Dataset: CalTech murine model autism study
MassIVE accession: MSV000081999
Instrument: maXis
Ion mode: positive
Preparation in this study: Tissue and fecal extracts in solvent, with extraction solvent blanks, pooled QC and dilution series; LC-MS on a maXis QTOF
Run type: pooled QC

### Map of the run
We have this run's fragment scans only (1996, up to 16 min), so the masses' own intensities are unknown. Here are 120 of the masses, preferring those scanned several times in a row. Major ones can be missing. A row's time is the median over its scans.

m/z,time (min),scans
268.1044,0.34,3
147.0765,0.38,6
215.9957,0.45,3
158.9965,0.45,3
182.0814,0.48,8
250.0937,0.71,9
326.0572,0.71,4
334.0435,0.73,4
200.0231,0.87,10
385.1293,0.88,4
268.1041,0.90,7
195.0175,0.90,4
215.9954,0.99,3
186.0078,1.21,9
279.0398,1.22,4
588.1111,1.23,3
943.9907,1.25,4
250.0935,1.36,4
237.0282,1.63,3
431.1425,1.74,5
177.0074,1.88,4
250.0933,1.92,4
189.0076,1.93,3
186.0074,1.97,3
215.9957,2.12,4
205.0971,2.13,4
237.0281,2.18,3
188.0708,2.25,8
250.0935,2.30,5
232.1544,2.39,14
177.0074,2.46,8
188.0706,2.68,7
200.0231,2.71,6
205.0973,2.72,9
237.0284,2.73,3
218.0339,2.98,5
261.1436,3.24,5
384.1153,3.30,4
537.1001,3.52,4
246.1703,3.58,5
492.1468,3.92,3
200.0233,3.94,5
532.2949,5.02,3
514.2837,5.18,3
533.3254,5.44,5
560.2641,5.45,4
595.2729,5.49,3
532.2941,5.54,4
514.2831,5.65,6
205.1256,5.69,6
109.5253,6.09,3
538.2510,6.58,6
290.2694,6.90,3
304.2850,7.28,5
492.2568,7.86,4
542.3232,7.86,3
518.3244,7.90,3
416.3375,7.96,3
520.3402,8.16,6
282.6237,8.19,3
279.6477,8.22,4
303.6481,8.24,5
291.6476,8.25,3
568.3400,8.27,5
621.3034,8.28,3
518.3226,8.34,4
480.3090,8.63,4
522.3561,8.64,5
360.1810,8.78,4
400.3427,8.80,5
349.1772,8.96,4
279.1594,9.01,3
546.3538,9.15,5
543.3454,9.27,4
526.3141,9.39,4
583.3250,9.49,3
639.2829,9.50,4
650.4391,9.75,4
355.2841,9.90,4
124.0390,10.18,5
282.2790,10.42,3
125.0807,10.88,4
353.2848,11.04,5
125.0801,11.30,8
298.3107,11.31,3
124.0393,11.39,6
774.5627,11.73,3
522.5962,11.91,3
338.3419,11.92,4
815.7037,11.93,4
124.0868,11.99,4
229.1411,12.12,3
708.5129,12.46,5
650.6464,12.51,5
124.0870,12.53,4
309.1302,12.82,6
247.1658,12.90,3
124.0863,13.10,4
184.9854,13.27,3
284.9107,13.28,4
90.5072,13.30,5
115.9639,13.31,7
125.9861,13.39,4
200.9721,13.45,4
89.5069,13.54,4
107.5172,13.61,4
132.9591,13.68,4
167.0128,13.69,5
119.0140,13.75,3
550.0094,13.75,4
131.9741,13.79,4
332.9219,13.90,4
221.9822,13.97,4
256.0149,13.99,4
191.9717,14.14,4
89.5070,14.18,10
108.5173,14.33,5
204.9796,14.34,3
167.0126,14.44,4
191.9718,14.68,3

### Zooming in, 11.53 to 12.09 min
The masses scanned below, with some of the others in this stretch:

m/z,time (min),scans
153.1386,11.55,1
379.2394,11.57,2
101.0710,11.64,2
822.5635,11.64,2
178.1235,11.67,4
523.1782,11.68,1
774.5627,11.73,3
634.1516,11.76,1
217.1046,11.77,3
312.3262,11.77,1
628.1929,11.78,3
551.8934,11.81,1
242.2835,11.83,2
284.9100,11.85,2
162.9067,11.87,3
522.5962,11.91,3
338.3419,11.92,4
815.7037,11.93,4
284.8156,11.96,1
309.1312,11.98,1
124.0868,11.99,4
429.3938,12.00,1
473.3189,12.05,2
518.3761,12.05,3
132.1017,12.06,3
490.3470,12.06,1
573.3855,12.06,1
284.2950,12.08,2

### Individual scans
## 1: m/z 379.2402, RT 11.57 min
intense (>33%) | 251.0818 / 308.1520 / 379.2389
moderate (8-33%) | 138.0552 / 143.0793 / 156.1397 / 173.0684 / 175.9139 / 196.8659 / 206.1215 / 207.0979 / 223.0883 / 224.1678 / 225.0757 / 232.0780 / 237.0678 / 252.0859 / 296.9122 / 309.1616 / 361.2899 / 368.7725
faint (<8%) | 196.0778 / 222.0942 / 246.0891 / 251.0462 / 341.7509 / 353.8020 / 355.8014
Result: Tentative composition C24H31N2O2+.
Structure candidates for C24H30N2O2 [M+H]+, most likely first:
1,4-bis(pentylamino)anthracene-9,10-dione, CCCCCNc1ccc(NCCCCC)c2c1C(=O)c1ccccc1C2=O: 0.12
CCCCCNc1ccc(NCCC(C)C)c2c1C(=O)c1ccccc1C2=O (in silico): 0.05
other: 0.83
Peak assignments:
379.2389 C24H31N2O2+ (precursor)
309.1616 C19H21N2O2+
251.0818 C15H11N2O2+
138.0552 C7H8NO2+

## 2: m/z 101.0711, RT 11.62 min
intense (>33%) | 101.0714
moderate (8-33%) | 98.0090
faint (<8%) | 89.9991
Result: C4H9N2O+; most likely C4H8N2O as [M+H]+. No structure assigned.

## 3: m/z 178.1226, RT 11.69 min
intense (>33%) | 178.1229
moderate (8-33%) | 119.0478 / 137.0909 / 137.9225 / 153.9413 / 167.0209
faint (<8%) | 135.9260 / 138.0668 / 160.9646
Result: Tentative composition C11H16NO+.

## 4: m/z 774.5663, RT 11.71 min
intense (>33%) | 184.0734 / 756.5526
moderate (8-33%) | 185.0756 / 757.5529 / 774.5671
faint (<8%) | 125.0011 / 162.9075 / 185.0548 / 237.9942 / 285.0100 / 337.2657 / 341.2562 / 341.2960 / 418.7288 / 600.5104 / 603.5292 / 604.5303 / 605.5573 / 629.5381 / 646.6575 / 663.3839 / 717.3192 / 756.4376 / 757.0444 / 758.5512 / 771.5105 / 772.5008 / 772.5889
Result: C42H81NO9P+; most likely C42H80NO9P as [M+H]+. No structure assigned. Class: Glycerophospholipids.
Peak assignments:
774.5671 C42H81NO9P+ (precursor)
756.5526 C42H79NO8P+
184.0734 C5H15NO4P+

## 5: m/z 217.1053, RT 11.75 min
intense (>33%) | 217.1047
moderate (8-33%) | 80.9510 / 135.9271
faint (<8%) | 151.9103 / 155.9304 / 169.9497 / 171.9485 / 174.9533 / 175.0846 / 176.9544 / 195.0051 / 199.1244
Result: Reads as inorganic or metal-containing ion. A better scan would help confirm this.

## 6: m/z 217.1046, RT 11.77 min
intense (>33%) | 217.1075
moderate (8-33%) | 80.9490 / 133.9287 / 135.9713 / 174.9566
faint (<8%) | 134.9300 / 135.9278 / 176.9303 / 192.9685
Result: Reads as inorganic or metal-containing ion. A better scan would help confirm this.

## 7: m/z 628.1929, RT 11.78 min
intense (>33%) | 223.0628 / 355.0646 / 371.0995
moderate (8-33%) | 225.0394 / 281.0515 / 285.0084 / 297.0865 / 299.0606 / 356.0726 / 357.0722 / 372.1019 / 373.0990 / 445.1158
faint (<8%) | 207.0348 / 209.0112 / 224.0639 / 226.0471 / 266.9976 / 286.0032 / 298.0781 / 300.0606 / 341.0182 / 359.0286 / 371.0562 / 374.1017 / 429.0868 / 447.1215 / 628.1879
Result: Reads as siloxane background ion.

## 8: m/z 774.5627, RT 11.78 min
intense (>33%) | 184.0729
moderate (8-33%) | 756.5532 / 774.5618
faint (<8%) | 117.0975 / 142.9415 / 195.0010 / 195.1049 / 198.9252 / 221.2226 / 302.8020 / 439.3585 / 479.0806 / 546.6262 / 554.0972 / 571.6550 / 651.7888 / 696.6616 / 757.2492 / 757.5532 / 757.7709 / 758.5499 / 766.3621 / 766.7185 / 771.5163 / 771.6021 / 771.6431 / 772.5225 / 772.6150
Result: Probably PC 34:2;O, C42H80NO9P, as [M+H]+.
Peak assignments:
774.5618 C42H81NO9P+ (precursor)
756.5532 C42H79NO8P+
184.0729 C5H15NO4P+

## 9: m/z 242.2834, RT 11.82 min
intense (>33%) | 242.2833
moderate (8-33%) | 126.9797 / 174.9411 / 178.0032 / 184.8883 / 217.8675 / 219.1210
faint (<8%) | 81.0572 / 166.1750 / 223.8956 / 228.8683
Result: Tentative composition C16H36N+.

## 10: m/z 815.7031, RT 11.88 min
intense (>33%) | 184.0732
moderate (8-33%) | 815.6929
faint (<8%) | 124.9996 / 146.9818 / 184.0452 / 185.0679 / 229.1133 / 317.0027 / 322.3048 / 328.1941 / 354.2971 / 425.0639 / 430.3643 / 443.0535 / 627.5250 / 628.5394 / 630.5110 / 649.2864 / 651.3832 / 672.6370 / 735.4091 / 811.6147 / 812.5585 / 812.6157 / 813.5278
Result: Probably SM 42:1;O2, C47H95N2O6P, as [M+H]+.
Peak assignments:
815.6929 C47H96N2O6P+ (precursor)
672.6370 C41H87NO3P+
628.5394 C37H75NO4P+
184.0732 C5H15NO4P+
124.9996 C2H6O4P+

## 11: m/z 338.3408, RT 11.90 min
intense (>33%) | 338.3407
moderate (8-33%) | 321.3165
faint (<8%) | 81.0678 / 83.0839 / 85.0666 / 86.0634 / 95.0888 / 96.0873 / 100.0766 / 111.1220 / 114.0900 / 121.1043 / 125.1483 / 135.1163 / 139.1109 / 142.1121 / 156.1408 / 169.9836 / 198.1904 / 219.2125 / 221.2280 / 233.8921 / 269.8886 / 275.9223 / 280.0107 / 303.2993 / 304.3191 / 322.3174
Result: Probably FA 22:1 amide, C22H43NO, as [M+H]+.

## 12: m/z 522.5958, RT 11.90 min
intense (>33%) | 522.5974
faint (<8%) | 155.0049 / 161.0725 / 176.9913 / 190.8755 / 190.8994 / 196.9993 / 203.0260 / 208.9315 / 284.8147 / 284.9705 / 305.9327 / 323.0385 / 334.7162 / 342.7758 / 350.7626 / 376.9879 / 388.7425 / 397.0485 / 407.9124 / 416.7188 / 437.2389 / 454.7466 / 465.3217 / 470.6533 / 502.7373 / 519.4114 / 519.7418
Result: Tentative composition C36H76N+.

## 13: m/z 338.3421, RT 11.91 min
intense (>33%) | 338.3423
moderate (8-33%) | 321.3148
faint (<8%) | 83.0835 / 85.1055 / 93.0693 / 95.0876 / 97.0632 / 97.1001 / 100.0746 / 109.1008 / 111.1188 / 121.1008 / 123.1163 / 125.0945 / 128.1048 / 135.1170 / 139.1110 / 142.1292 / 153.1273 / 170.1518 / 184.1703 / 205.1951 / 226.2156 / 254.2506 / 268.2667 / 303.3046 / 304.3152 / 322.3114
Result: Probably FA 22:1 amide, C22H43NO, as [M+H]+.
Peak assignments:
338.3423 C22H44NO+ (precursor)
322.3114 C21H40NO+
321.3148 C22H41O+
303.3046 C22H39+
226.2156 C14H28NO+
184.1703 C11H22NO+
153.1273 C10H17O+
139.1110 C9H15O+
135.1170 C10H15+
125.0945 C8H13O+
123.1163 C9H15+
121.1008 C9H13+
109.1008 C8H13+
100.0746 C5H10NO+
97.1001 C7H13+
93.0693 C7H9+

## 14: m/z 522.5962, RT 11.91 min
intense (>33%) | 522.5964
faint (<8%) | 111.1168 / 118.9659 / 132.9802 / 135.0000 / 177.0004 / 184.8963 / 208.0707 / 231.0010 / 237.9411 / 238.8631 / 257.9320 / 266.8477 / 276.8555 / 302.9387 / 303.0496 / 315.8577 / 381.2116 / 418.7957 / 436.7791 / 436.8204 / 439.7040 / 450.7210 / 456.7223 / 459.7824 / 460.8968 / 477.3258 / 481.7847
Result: Tentative composition C36H76N+.

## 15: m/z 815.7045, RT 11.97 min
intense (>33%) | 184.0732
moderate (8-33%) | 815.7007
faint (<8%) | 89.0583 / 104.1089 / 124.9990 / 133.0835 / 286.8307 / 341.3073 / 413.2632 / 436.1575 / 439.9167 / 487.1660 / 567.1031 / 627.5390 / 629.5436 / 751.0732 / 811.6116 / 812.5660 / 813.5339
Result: C47H96N2O6P+; most likely C47H95N2O6P as [M+H]+. No structure assigned. Class: Sphingolipids.
Peak assignments:
815.7007 C47H96N2O6P+ (precursor)
184.0732 C5H15NO4P+

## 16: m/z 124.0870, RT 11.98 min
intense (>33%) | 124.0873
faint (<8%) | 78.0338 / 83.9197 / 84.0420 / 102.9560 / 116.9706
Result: Tentative composition C6H10N3+. A better scan would help confirm this.

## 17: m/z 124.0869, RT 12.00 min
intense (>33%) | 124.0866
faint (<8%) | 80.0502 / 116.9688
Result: C6H10N3+; most likely C6H9N3 as [M+H]+. No structure assigned.

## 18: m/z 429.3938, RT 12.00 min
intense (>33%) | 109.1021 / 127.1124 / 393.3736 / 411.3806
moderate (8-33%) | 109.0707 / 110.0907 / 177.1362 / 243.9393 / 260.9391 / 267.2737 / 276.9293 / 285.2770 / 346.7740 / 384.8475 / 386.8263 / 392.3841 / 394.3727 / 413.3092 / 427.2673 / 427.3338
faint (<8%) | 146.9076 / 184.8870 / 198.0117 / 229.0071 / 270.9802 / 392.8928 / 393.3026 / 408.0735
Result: Composition C26H53O4+; not identified further.
Peak assignments:
411.3806 C26H51O3+
393.3736 C26H49O2+
285.2770 C18H37O2+
127.1124 C8H15O+
109.1021 C8H13+

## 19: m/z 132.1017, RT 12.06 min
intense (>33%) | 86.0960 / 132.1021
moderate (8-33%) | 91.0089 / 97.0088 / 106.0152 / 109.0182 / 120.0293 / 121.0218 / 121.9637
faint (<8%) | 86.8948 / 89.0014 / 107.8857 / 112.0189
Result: [M+H]+ of C6H13NO2; a weak lead is Leucine, CC(C)CC(N)C(=O)O or something close to it. Class: Carboxylic acids and derivatives. A better scan would help confirm this.
Peak assignments:
132.1021 C6H14NO2+ (precursor)
86.0960 C5H12N+

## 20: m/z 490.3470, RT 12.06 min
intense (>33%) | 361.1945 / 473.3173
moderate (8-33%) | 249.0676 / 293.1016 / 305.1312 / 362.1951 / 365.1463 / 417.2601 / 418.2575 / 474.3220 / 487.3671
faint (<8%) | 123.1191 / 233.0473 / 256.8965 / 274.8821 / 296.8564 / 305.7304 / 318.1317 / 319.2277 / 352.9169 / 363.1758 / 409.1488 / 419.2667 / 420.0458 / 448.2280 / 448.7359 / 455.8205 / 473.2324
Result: Tentative composition C29H49NO3P+. Another ion of the same compound would help confirm this.
Peak assignments:
473.3173 C29H46O3P+
361.1945 C21H30O3P+
305.1312 C17H22O3P+

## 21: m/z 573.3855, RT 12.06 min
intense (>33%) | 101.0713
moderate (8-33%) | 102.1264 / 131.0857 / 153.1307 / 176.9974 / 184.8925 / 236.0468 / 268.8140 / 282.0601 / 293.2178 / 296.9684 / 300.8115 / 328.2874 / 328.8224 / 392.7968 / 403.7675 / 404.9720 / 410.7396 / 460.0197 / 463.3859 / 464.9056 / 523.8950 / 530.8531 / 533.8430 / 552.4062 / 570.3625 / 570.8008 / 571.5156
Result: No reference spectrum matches. Formula: undetermined.

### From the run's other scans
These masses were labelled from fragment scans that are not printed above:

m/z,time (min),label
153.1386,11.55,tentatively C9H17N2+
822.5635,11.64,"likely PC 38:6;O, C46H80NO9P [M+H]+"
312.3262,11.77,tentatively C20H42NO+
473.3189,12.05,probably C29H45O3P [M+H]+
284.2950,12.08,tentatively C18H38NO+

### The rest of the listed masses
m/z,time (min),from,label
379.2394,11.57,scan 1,tentatively C24H31N2O2+
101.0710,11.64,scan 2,probably C4H8N2O [M+H]+
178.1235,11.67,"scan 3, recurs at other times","tentatively C11H16NO+ (perhaps background, or a peak's tail)"
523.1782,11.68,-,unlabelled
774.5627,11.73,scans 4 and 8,"likely PC 34:2;O, C42H80NO9P [M+H]+"
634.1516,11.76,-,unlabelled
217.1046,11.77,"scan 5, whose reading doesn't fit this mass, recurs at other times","unlabelled (perhaps background, or a peak's tail)"
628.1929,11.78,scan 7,probably a siloxane background ion
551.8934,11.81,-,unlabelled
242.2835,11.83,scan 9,tentatively C16H36N+
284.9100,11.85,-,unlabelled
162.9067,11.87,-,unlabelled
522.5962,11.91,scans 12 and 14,tentatively C36H76N+
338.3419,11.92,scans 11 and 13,"likely FA 22:1 amide, C22H43NO [M+H]+, usually a lab contaminant"
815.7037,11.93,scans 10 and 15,"likely SM 42:1;O2, C47H95N2O6P [M+H]+"
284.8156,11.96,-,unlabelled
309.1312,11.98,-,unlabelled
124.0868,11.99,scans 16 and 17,probably C6H9N3 [M+H]+
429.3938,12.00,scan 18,C26H53O4+
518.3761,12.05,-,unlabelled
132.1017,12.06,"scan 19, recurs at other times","tentatively Leucine or an isomer, C6H13NO2 [M+H]+ (perhaps background, or a peak's tail)"
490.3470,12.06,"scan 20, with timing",probably [M+NH4]+ of the molecule that gives 473.3189 (C29H45O3P)
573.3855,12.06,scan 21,unlabelled

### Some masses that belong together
- At 12.05 min, 2 masses probably come from one molecule, C29H45O3P: 473.3189 [M+H]+ and 490.3470 [M+NH4]+.